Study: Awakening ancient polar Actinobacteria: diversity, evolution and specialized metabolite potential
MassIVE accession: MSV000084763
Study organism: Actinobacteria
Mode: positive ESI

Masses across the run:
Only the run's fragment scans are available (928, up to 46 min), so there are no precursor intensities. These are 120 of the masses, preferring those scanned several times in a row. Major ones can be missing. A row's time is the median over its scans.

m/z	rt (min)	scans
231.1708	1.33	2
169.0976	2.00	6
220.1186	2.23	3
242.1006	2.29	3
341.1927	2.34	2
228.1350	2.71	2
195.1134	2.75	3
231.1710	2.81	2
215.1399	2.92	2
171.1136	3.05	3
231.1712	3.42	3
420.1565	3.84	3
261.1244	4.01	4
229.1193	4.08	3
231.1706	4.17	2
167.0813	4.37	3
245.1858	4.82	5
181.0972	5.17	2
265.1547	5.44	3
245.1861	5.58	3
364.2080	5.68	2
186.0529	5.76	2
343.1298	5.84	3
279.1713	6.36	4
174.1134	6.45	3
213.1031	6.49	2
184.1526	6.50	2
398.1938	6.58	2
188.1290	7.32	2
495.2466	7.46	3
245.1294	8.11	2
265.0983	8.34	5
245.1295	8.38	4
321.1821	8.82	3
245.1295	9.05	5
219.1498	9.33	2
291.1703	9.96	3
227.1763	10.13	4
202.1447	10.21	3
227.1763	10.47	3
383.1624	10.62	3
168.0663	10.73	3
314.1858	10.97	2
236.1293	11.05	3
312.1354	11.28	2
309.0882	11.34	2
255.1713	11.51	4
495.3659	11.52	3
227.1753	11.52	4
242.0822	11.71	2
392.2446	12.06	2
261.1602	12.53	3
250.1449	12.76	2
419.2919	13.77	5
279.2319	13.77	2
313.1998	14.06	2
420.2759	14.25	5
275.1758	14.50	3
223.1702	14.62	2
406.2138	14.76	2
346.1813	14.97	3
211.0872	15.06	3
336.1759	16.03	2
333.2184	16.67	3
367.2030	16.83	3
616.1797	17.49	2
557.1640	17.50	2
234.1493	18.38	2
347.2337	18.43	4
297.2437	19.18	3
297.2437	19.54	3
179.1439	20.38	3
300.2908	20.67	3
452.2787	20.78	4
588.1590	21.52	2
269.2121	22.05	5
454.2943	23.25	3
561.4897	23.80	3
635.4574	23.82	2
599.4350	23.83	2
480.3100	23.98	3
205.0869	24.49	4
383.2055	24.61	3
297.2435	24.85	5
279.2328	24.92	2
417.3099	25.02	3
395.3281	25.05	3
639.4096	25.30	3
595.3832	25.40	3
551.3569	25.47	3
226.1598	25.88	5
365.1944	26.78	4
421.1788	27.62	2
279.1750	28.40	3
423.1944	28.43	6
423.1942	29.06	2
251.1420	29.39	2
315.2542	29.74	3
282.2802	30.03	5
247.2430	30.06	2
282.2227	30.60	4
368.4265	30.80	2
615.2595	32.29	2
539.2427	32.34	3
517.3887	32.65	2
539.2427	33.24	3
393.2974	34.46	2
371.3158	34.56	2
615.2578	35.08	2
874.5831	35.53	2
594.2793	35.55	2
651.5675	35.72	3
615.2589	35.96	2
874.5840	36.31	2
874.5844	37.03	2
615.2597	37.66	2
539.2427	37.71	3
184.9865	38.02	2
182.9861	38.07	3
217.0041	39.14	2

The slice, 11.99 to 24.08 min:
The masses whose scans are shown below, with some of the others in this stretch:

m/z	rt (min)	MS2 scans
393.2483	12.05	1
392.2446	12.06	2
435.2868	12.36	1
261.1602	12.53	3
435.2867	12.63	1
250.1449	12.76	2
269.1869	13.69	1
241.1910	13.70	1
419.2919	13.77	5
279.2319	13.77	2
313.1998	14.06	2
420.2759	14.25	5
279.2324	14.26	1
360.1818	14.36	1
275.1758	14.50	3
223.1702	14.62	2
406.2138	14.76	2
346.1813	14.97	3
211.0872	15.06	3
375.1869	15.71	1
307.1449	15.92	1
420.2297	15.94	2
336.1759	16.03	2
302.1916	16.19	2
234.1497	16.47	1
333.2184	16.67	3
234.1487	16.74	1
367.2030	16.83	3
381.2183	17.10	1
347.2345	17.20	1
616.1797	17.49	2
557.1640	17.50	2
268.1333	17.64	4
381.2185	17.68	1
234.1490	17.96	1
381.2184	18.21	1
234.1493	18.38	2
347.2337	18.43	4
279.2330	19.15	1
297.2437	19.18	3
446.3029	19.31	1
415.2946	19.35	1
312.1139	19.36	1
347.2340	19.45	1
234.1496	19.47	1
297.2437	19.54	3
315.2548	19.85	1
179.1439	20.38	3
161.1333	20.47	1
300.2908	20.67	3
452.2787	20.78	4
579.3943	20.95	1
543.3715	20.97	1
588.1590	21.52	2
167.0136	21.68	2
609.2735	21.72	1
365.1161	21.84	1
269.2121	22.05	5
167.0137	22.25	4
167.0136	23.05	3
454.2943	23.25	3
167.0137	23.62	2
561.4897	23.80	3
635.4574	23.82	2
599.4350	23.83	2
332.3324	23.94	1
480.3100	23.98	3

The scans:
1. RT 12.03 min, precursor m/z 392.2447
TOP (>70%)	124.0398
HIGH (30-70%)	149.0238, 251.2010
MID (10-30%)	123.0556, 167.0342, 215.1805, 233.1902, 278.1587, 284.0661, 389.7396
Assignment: Composition C22H34NO5+; not identified further. (p = 0.90).
Assigned peaks:
m/z 251.2010 C16H27O2+
m/z 233.1902 C16H25O+
m/z 215.1805 C16H23+
m/z 167.0342 C8H7O4+
m/z 149.0238 C8H5O3+
m/z 124.0398 C6H6NO2+

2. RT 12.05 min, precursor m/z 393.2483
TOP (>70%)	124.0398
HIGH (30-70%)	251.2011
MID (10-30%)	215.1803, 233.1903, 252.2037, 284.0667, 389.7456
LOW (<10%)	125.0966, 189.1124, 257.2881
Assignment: Ion formula probably C22H34NO5+. What was isolated is the M+1 isotope of that ion. (p = 0.85)

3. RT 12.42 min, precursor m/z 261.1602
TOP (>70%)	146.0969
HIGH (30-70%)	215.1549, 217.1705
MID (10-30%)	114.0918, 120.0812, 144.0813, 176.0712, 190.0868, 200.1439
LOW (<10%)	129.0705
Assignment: Precursor ion composition C15H21N2O2+; no structure assigned.
Assigned peaks:
m/z 217.1705 C14H21N2+ (CO2 lost)
m/z 215.1549 C14H19N2+ (CH2O2 lost)
m/z 200.1439 C14H18N+ (CH3NO2 lost)
m/z 190.0868 C11H12NO2+ (C4H9N lost)
m/z 176.0712 C10H10NO2+ (C5H11N lost)
m/z 146.0969 C10H12N+
m/z 144.0813 C10H10N+
m/z 129.0705 C10H9+
m/z 120.0812 C8H10N+
m/z 114.0918 C6H12NO+

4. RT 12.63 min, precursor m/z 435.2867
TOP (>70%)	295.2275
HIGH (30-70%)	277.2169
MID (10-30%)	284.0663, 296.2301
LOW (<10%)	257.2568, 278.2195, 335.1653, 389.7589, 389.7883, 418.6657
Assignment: Ion formula probably C24H39N2O5+. (p = 0.85).
Assigned peaks:
m/z 295.2275 C18H31O3+
m/z 277.2169 C18H29O2+

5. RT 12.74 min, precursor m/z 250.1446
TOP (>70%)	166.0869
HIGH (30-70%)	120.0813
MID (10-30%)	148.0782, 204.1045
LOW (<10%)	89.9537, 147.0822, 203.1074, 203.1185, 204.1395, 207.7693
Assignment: Composition C14H20NO3+; not identified further. (p = 1.00). Class: Carboxylic acids and derivatives.
Assigned peaks:
m/z 204.1395 C13H18NO+ (CH2O2 lost)
m/z 203.1074 C13H15O2+ (CH5NO lost)
m/z 166.0869 C9H12NO2+ (C5H8O lost)
m/z 120.0813 C8H10N+

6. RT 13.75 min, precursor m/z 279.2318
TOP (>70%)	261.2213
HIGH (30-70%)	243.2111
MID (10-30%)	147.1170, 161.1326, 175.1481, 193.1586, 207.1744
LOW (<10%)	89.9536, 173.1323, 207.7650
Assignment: Ion formula probably C18H31O2+. (p = 0.90).
Assigned peaks:
m/z 261.2213 C18H29O+ (H2O lost)
m/z 243.2111 C18H27+ (2 H2O lost)
m/z 207.1744 C14H23O+ (C4H8O lost)
m/z 193.1586 C13H21O+ (C5H10O lost)
m/z 175.1481 C13H19+
m/z 161.1326 C12H17+
m/z 147.1170 C11H15+

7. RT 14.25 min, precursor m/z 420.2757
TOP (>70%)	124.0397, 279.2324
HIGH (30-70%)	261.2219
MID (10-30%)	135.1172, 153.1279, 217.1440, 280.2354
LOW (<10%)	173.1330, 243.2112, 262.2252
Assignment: C24H38NO5+; most likely C24H37NO5 as [M+H]+. No structure assigned. (p = 0.95).
Assigned peaks:
m/z 279.2324 C18H31O2+
m/z 261.2219 C18H29O+
m/z 243.2112 C18H27+
m/z 217.1440 C11H21O4+
m/z 173.1330 C13H17+
m/z 153.1279 C10H17O+
m/z 135.1172 C10H15+
m/z 124.0397 C6H6NO2+

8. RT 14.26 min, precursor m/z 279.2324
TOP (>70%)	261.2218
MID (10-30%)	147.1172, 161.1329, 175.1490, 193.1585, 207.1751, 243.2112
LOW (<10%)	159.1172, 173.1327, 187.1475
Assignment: Composition C18H31O2+; not identified further. (p = 1.00).
Assigned peaks:
m/z 261.2218 C18H29O+ (H2O lost)
m/z 243.2112 C18H27+ (2 H2O lost)
m/z 207.1751 C14H23O+ (C4H8O lost)
m/z 193.1585 C13H21O+ (C5H10O lost)
m/z 175.1490 C13H19+
m/z 161.1329 C12H17+
m/z 147.1172 C11H15+

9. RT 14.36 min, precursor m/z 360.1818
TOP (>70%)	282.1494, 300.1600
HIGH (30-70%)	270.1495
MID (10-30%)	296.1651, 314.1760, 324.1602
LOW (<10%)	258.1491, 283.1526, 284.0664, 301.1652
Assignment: C20H26NO5+; most likely C20H25NO5 as [M+H]+. No structure assigned. (p = 0.89).
Assigned peaks:
m/z 324.1602 C20H22NO3+ (2 H2O lost)
m/z 314.1760 C19H24NO3+ (CH2O2 lost)
m/z 300.1600 C18H22NO3+ (C2H4O2 lost)
m/z 296.1651 C19H22NO2+ (CH2O2 + H2O lost)
m/z 282.1494 C18H20NO2+ (C2H6O3 lost)
m/z 270.1495 C17H20NO2+ (C3H6O3 lost)
m/z 258.1491 C16H20NO2+

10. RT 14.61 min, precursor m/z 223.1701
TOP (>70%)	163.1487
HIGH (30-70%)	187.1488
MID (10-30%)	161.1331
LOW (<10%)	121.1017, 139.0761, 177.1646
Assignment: C14H23O2+; most likely C14H22O2 as [M+H]+. No structure assigned. (p = 0.95).
Assigned peaks:
m/z 187.1488 C14H19+ (2 H2O lost)
m/z 177.1646 C13H21+ (CH2O2 lost)
m/z 163.1487 C12H19+ (C2H4O2 lost)
m/z 161.1331 C12H17+ (C2H6O2 lost)
Candidates for C14H22O2 [M+H]+, with the chance of each:
0.09 CC12CCC3CCCCC3(C)C1CC(=O)O2
0.07 2,6,6-trimethyl-8-oxatricyclo[5.4.1.01,5]dodecan-9-one, CC1CCC2C(C)(C)C3CC12CCC(=O)O3
0.84 none of these

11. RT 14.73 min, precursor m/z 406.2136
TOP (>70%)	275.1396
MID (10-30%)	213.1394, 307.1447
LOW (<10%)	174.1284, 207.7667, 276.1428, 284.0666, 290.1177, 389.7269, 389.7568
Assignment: C24H28N3O3+; most likely C24H27N3O3 as [M+H]+. No structure assigned. (p = 0.92).
Assigned peaks:
m/z 307.1447 C19H19N2O2+ (C5H9NO lost)
m/z 290.1177 C19H16NO2+
m/z 275.1396 C15H19N2O3+
m/z 213.1394 C14H17N2+
m/z 174.1284 C12H16N+
Candidates for C24H27N3O3 [M+H]+, with the chance of each:
0.16 CC(C)C(NC(=O)C1Cc2c([nH]c3ccccc23)C(Cc2ccccc2)N1)C(=O)O (in silico)
0.03 CC(C)C1NC(C(=O)NC(Cc2ccccc2)C(=O)O)Cc2c1[nH]c1ccccc21 (in silico)
0.81 none of these

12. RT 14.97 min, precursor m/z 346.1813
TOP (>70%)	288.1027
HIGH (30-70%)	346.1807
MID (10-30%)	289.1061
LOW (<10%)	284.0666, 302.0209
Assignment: Ion formula probably C23H24NO2+. (p = 0.71).
Assigned peaks:
m/z 346.1807 precursor
m/z 288.1027 C19H14NO2+ (C4H10 lost)

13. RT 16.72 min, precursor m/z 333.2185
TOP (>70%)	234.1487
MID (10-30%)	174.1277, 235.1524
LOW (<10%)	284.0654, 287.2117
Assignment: C19H29N2O3+; most likely C19H28N2O3 as [M+H]+. No structure assigned. (p = 0.95). Class: Carboxylic acids and derivatives.
Assigned peaks:
m/z 234.1487 C14H20NO2+ (C5H9NO lost)
m/z 174.1277 C12H16N+
Candidates for C19H28N2O3 [M+H]+, with the chance of each:
0.13 CC(C)CC(NC(Cc1ccccc1)C(=O)N1CCCC1)C(=O)O (in silico)
0.87 none of these

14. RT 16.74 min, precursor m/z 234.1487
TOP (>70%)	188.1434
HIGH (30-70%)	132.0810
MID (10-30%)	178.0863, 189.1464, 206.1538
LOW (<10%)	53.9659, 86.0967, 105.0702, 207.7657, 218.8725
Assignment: Composition C14H20NO2+; not identified further. Possibly formed in the source. (p = 0.99).
Assigned peaks:
m/z 206.1538 C13H20NO+ (CO lost)
m/z 188.1434 C13H18N+ (CH2O2 lost)
m/z 178.0863 C10H12NO2+ (C4H8 lost)
m/z 132.0810 C9H10N+
m/z 105.0702 C8H9+
m/z 86.0967 C5H12N+

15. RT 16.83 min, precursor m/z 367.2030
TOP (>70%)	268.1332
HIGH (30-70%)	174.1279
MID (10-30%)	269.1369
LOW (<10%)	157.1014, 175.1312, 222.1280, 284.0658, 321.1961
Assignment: C22H27N2O3+; most likely C22H26N2O3 as [M+H]+. No structure assigned. (p = 0.98). Class: Carboxylic acids and derivatives.
Assigned peaks:
m/z 321.1961 C21H25N2O+ (CH2O2 lost)
m/z 268.1332 C17H18NO2+ (C5H9NO lost)
m/z 222.1280 C16H16N+
m/z 174.1279 C12H16N+
Candidates for C22H26N2O3 [M+H]+, with the chance of each:
0.11 O=C(O)C(Cc1ccccc1)NC(Cc1ccccc1)C(=O)N1CCCC1 (in silico)
0.05 CC(C)C(N)C(=O)N1Cc2ccccc2CC1C(=O)OCc1ccccc1
0.84 none of these

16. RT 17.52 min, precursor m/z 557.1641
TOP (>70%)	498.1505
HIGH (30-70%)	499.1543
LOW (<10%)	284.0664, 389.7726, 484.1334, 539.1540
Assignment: The ion is best explained as C25H24ClF2N8O3+.
Assigned peaks:
m/z 539.1540 C25H22ClF2N8O2+ (H2O lost)

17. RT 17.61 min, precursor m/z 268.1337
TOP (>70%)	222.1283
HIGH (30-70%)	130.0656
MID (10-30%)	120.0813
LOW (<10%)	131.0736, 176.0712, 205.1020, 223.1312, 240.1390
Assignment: C17H18NO2+; most likely C17H17NO2 as [M+H]+. No structure assigned. (p = 0.75).
Assigned peaks:
m/z 240.1390 C16H18NO+ (CO lost)
m/z 222.1283 C16H16N+ (CH2O2 lost)
m/z 205.1020 C16H13+ (CH5NO2 lost)
m/z 176.0712 C10H10NO2+ (C7H8 lost)
m/z 130.0656 C9H8N+
m/z 120.0813 C8H10N+
Candidates for C17H17NO2 [M+H]+, with the chance of each:
0.17 2-(1,3-dihydroisoindol-2-yl)-3-phenylpropanoic acid, O=C(O)C(Cc1ccccc1)N1Cc2ccccc2C1
0.06 1-benzyl-1,2,3,4-tetrahydroisoquinoline-3-carboxylic acid, O=C(O)C1Cc2ccccc2C(Cc2ccccc2)N1
0.03 O=C(O)C(Cc1ccccc1)NC=Cc1ccccc1 (in silico)
0.74 none of these

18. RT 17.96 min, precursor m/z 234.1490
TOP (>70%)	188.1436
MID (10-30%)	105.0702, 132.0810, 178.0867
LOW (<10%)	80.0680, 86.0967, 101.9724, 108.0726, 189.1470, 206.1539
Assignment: Composition C14H20NO2+; not identified further. (p = 0.99).
Assigned peaks:
m/z 206.1539 C13H20NO+ (CO lost)
m/z 188.1436 C13H18N+ (CH2O2 lost)
m/z 178.0867 C10H12NO2+ (C4H8 lost)
m/z 132.0810 C9H10N+
m/z 105.0702 C8H9+
m/z 86.0967 C5H12N+

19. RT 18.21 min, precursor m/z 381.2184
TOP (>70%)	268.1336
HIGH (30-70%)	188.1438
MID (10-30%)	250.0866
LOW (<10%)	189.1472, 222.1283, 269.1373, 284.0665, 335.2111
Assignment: C23H29N2O3+; most likely C23H28N2O3 as [M+H]+. No structure assigned. (p = 0.91). Class: Carboxylic acids and derivatives.
Assigned peaks:
m/z 335.2111 C22H27N2O+ (CH2O2 lost)
m/z 268.1336 C17H18NO2+
m/z 250.0866 C16H12NO2+
m/z 188.1438 C13H18N+

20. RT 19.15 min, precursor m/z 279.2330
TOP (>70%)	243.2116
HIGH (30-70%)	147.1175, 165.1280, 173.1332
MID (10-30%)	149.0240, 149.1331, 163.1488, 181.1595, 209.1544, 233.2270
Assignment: Composition C18H31O2+; not identified further. (p = 1.00).
Assigned peaks:
m/z 243.2116 C18H27+ (2 H2O lost)
m/z 233.2270 C17H29+ (CH2O2 lost)
m/z 209.1544 C13H21O2+ (C5H10 lost)
m/z 181.1595 C12H21O+ (C6H10O lost)
m/z 165.1280 C11H17O+
m/z 163.1488 C12H19+
m/z 149.1331 C11H17+
m/z 147.1175 C11H15+

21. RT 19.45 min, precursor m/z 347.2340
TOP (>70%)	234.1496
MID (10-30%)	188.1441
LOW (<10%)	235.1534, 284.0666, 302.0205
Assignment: C20H31N2O3+; most likely C20H30N2O3 as [M+H]+. No structure assigned. (p = 0.96). Class: Carboxylic acids and derivatives.
Assigned peaks:
m/z 234.1496 C14H20NO2+
m/z 188.1441 C13H18N+
Candidates for C20H30N2O3 [M+H]+, with the chance of each:
0.11 CC(C)CC(NC(Cc1ccccc1)C(=O)N1CCCCC1)C(=O)O (in silico)
0.89 none of these

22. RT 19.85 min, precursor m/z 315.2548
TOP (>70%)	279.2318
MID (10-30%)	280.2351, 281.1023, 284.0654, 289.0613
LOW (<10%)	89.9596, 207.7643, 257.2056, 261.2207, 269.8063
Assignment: C18H35O4+; most likely C18H34O4 as [M+H]+. No structure assigned. (p = 0.91).
Assigned peaks:
m/z 279.2318 C18H31O2+ (2 H2O lost)

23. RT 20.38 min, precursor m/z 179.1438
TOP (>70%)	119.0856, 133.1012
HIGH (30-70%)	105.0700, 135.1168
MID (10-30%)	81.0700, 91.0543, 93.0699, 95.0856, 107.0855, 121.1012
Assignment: Composition C12H19O+; not identified further. (p = 1.00).
Assigned peaks:
m/z 135.1168 C10H15+ (C2H4O lost)
m/z 133.1012 C10H13+ (C2H6O lost)
m/z 121.1012 C9H13+ (C3H6O lost)
m/z 119.0856 C9H11+ (C3H8O lost)
m/z 107.0855 C8H11+ (C4H8O lost)
m/z 105.0700 C8H9+ (C4H10O lost)
m/z 95.0856 C7H11+ (C5H8O lost)
m/z 93.0699 C7H9+ (C5H10O lost)
m/z 91.0543 C7H7+ (C5H12O lost)
m/z 81.0700 C6H9+ (C6H10O lost)

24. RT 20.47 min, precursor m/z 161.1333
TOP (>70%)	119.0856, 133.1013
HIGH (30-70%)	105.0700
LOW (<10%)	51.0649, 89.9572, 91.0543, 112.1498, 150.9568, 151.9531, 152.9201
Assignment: Composition C12H17+; not identified further. (p = 1.00).
Assigned peaks:
m/z 133.1013 C10H13+ (C2H4 lost)
m/z 119.0856 C9H11+ (C3H6 lost)
m/z 105.0700 C8H9+ (C4H8 lost)
m/z 91.0543 C7H7+ (C5H10 lost)

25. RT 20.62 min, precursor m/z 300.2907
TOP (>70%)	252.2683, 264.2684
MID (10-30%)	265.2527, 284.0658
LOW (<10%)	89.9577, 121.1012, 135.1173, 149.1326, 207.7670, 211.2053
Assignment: C18H38NO2+; most likely C18H37NO2 as [M+H]+. No structure assigned. (p = 0.96).
Assigned peaks:
m/z 265.2527 C18H33O+ (H2O + NH3 lost)
m/z 264.2684 C18H34N+ (2 H2O lost)
m/z 252.2683 C17H34N+ (CH4O2 lost)
m/z 211.2053 C14H27O+ (C4H11NO lost)
m/z 149.1326 C11H17+
m/z 135.1173 C10H15+
m/z 121.1012 C9H13+

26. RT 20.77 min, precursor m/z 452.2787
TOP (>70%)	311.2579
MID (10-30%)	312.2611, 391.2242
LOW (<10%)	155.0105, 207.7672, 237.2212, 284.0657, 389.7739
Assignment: Fragments are those of a lysophosphatidylethanolamine. Mass fits LPE 16:1, C21H42NO7P, as [M+H]+.
Assigned peaks:
m/z 391.2242 C19H36O6P+ (C2H7NO lost)
m/z 311.2579 C19H35O3+
m/z 237.2212 C16H29O+

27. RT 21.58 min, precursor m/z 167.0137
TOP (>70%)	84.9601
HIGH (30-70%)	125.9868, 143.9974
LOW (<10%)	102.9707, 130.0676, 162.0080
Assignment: Likely inorganic or metal-containing ion. (p = 0.80)

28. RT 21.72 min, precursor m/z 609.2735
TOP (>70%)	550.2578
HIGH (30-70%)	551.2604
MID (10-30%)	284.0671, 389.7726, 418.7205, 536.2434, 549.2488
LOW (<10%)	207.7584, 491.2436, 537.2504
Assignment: Composition C35H37N4O6+; not identified further. (p = 0.92). Class: Tetrapyrroles and derivatives.
Assigned peaks:
m/z 549.2488 C33H33N4O4+ (C2H4O2 lost)
m/z 537.2504 C32H33N4O4+ (C3H4O2 lost)
m/z 536.2434 C34H34NO5+ (CH3N3O lost)
m/z 284.0671 C14H10N3O4+

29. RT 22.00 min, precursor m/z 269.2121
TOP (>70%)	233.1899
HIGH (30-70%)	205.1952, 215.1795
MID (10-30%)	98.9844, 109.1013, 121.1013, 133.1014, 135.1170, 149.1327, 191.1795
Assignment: Composition C16H29O3+; not identified further. (p = 0.98).
Assigned peaks:
m/z 233.1899 C16H25O+ (2 H2O lost)
m/z 215.1795 C16H23+ (3 H2O lost)
m/z 205.1952 C15H25+ (CH2O2 + H2O lost)
m/z 191.1795 C14H23+ (C2H6O3 lost)
m/z 149.1327 C11H17+
m/z 135.1170 C10H15+
m/z 133.1014 C10H13+
m/z 121.1013 C9H13+
m/z 109.1013 C8H13+

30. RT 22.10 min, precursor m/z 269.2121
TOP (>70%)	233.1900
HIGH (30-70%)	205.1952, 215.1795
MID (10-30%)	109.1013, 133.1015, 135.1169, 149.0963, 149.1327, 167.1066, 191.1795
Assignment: Composition C16H29O3+; not identified further. (p = 0.98).
Assigned peaks:
m/z 233.1900 C16H25O+ (2 H2O lost)
m/z 215.1795 C16H23+ (3 H2O lost)
m/z 205.1952 C15H25+ (CH2O2 + H2O lost)
m/z 191.1795 C14H23+ (C2H6O3 lost)
m/z 167.1066 C10H15O2+
m/z 149.1327 C11H17+
m/z 135.1169 C10H15+
m/z 133.1015 C10H13+
m/z 109.1013 C8H13+

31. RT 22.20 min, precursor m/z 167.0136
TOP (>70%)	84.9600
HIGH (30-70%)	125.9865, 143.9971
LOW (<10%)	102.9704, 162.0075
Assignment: Likely inorganic or metal-containing ion. (p = 0.80)

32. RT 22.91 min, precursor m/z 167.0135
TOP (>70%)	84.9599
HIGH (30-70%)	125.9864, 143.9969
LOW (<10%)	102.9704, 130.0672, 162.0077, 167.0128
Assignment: Likely inorganic or metal-containing ion. (p = 0.80)

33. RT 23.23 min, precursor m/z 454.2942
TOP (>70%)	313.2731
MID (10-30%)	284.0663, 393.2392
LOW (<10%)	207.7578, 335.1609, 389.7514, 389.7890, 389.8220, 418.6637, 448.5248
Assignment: Level 3: LPE 16:0 | C21H44NO7P | [M+H]+.
Assigned peaks:
m/z 393.2392 C19H38O6P+ (C2H7NO lost)
m/z 313.2731 C19H37O3+

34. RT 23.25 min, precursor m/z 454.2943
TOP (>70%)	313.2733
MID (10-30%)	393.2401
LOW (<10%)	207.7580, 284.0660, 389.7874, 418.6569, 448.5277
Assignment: LPE 16:0, C21H44NO7P, [M+H]+; lysophosphatidylethanolamine by its class-specific fragments.
Assigned peaks:
m/z 393.2401 C19H38O6P+ (C2H7NO lost)
m/z 313.2733 C19H37O3+

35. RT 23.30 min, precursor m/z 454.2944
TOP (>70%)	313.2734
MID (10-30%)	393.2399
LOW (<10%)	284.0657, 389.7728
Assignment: Fragments are those of a lysophosphatidylethanolamine. Mass fits LPE 16:0, C21H44NO7P, as [M+H]+.
Assigned peaks:
m/z 393.2399 C19H38O6P+ (C2H7NO lost)
m/z 313.2734 C19H37O3+

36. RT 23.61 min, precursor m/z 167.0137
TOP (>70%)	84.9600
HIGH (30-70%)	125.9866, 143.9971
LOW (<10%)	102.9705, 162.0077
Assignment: Likely inorganic or metal-containing ion. (p = 0.80)

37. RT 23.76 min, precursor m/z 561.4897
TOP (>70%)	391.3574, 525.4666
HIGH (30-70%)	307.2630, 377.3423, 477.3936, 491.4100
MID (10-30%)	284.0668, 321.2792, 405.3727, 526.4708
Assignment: Composition C36H65O4+; not identified further. (p = 1.00). Class: Fatty Acyls.
Assigned peaks:
m/z 525.4666 C36H61O2+ (2 H2O lost)
m/z 491.4100 C31H55O4+ (C5H10 lost)
m/z 477.3936 C30H53O4+ (C6H12 lost)
m/z 405.3727 C27H49O2+
m/z 391.3574 C26H47O2+
m/z 377.3423 C25H45O2+
m/z 321.2792 C21H37O2+
m/z 307.2630 C20H35O2+

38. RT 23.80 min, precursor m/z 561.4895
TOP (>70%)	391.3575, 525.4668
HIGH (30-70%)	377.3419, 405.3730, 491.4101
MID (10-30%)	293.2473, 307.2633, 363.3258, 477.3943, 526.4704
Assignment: Composition C36H65O4+; not identified further. (p = 1.00). Class: Fatty Acyls.
Assigned peaks:
m/z 525.4668 C36H61O2+ (2 H2O lost)
m/z 491.4101 C31H55O4+ (C5H10 lost)
m/z 477.3943 C30H53O4+ (C6H12 lost)
m/z 405.3730 C27H49O2+
m/z 391.3575 C26H47O2+
m/z 377.3419 C25H45O2+
m/z 363.3258 C24H43O2+
m/z 307.2633 C20H35O2+
m/z 293.2473 C19H33O2+

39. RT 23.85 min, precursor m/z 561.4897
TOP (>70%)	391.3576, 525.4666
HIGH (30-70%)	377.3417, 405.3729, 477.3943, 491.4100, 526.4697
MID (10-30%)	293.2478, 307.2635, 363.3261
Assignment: Composition C36H65O4+; not identified further. (p = 1.00). Class: Fatty Acyls.
Assigned peaks:
m/z 525.4666 C36H61O2+ (2 H2O lost)
m/z 491.4100 C31H55O4+ (C5H10 lost)
m/z 477.3943 C30H53O4+ (C6H12 lost)
m/z 405.3729 C27H49O2+
m/z 391.3576 C26H47O2+
m/z 377.3417 C25H45O2+
m/z 363.3261 C24H43O2+
m/z 307.2635 C20H35O2+
m/z 293.2478 C19H33O2+

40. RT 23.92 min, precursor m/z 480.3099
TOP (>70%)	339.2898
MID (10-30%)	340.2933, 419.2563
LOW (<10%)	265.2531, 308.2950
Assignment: lysophosphatidylethanolamine; LPE 18:1; C23H46NO7P; [M+H]+.
Assigned peaks:
m/z 419.2563 C21H40O6P+ (C2H7NO lost)
m/z 339.2898 C21H39O3+
m/z 308.2950 C20H38NO+
m/z 265.2531 C18H33O+

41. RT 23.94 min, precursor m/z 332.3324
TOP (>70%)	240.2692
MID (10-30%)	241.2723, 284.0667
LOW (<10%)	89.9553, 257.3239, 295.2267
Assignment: [M]+ of C23H42N; probably Benzyl-dimethyl-tetradecylammonium, CCCCCCCCCCCCCC[N+](C)(C)Cc1ccccc1 or a near isomer. (p = 0.86). Class: Benzene and substituted derivatives. A better scan would help confirm this.
Assigned peaks:
m/z 240.2692 C16H34N+ (C7H8 lost)

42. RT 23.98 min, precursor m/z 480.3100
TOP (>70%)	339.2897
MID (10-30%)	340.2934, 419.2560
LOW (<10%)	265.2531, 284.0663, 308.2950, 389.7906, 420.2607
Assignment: Fragments are those of a lysophosphatidylethanolamine. Mass fits LPE 18:1, C23H46NO7P, as [M+H]+. The chain is known only by its carbons and double bonds.
Assigned peaks:
m/z 419.2560 C21H40O6P+ (C2H7NO lost)
m/z 339.2897 C21H39O3+
m/z 265.2531 C18H33O+

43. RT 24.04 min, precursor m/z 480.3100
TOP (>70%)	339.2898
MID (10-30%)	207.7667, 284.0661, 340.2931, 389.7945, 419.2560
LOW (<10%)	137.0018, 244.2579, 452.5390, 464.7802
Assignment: lysophosphatidylethanolamine; LPE 18:1; C23H46NO7P; [M+H]+.
Assigned peaks:
m/z 419.2560 C21H40O6P+ (C2H7NO lost)
m/z 339.2898 C21H39O3+

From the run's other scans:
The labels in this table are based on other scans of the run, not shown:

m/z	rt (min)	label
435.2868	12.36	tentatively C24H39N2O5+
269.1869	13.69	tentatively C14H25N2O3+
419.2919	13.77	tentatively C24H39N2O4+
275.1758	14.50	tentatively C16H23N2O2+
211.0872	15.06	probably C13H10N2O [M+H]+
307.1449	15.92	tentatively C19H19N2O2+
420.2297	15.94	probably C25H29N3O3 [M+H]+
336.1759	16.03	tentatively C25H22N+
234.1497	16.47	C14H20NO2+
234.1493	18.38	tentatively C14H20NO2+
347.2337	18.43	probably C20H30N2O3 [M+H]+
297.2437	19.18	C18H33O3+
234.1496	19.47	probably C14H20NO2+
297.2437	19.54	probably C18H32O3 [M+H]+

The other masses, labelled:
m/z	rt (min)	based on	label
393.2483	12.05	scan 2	perhaps an isotope peak of C22H34NO5+
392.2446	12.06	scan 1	C22H34NO5+
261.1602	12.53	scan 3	C15H21N2O2+
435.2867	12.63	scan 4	tentatively C24H39N2O5+
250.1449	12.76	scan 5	C14H20NO3+
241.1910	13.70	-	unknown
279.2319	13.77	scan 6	tentatively C18H31O2+
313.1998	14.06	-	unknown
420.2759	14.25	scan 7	probably C24H37NO5 [M+H]+
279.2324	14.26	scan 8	C18H31O2+
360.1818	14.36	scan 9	probably C20H25NO5 [M+H]+
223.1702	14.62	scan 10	probably C14H22O2 [M+H]+
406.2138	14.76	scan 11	probably C24H27N3O3 [M+H]+
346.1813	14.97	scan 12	tentatively C23H24NO2+
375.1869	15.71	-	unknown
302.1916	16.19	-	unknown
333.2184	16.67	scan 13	probably C19H28N2O3 [M+H]+
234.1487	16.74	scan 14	C14H20NO2+
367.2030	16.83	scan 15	probably C22H26N2O3 [M+H]+
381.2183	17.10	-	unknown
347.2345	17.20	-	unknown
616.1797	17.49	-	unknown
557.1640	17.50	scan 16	C25H24ClF2N8O3+
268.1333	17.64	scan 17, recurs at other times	probably C17H17NO2 [M+H]+ (perhaps background, or a peak's tail)
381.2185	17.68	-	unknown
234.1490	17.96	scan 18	C14H20NO2+
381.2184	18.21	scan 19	probably C23H28N2O3 [M+H]+
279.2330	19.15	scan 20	C18H31O2+
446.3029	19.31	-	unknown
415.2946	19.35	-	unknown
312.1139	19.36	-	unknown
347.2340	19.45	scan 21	probably C20H30N2O3 [M+H]+
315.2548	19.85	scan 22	probably C18H34O4 [M+H]+
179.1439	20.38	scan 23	C12H19O+
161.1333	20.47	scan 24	C12H17+
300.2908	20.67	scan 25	probably C18H37NO2 [M+H]+
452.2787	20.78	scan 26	LPE 16:1, C21H42NO7P [M+H]+
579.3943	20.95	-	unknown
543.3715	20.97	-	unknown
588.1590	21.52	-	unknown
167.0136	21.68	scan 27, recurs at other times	probably an inorganic or metal-containing ion (perhaps background, or a peak's tail)
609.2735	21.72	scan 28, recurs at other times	C35H37N4O6+ (perhaps background, or a peak's tail)
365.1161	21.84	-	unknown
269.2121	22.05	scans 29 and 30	C16H29O3+
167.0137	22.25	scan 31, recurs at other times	probably an inorganic or metal-containing ion (perhaps background, or a peak's tail)
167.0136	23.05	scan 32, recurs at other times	probably an inorganic or metal-containing ion (perhaps background, or a peak's tail)
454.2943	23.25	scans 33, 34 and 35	LPE 16:0, C21H44NO7P [M+H]+
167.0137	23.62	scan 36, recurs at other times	probably an inorganic or metal-containing ion (perhaps background, or a peak's tail)
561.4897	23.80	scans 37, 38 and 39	C36H65O4+
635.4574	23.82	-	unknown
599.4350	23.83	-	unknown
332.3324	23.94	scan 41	likely Benzyl-dimethyl-tetradecylammonium or an isomer, C23H42N [M]+, usually a lab contaminant
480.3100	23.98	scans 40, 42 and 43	LPE 18:1, C23H46NO7P [M+H]+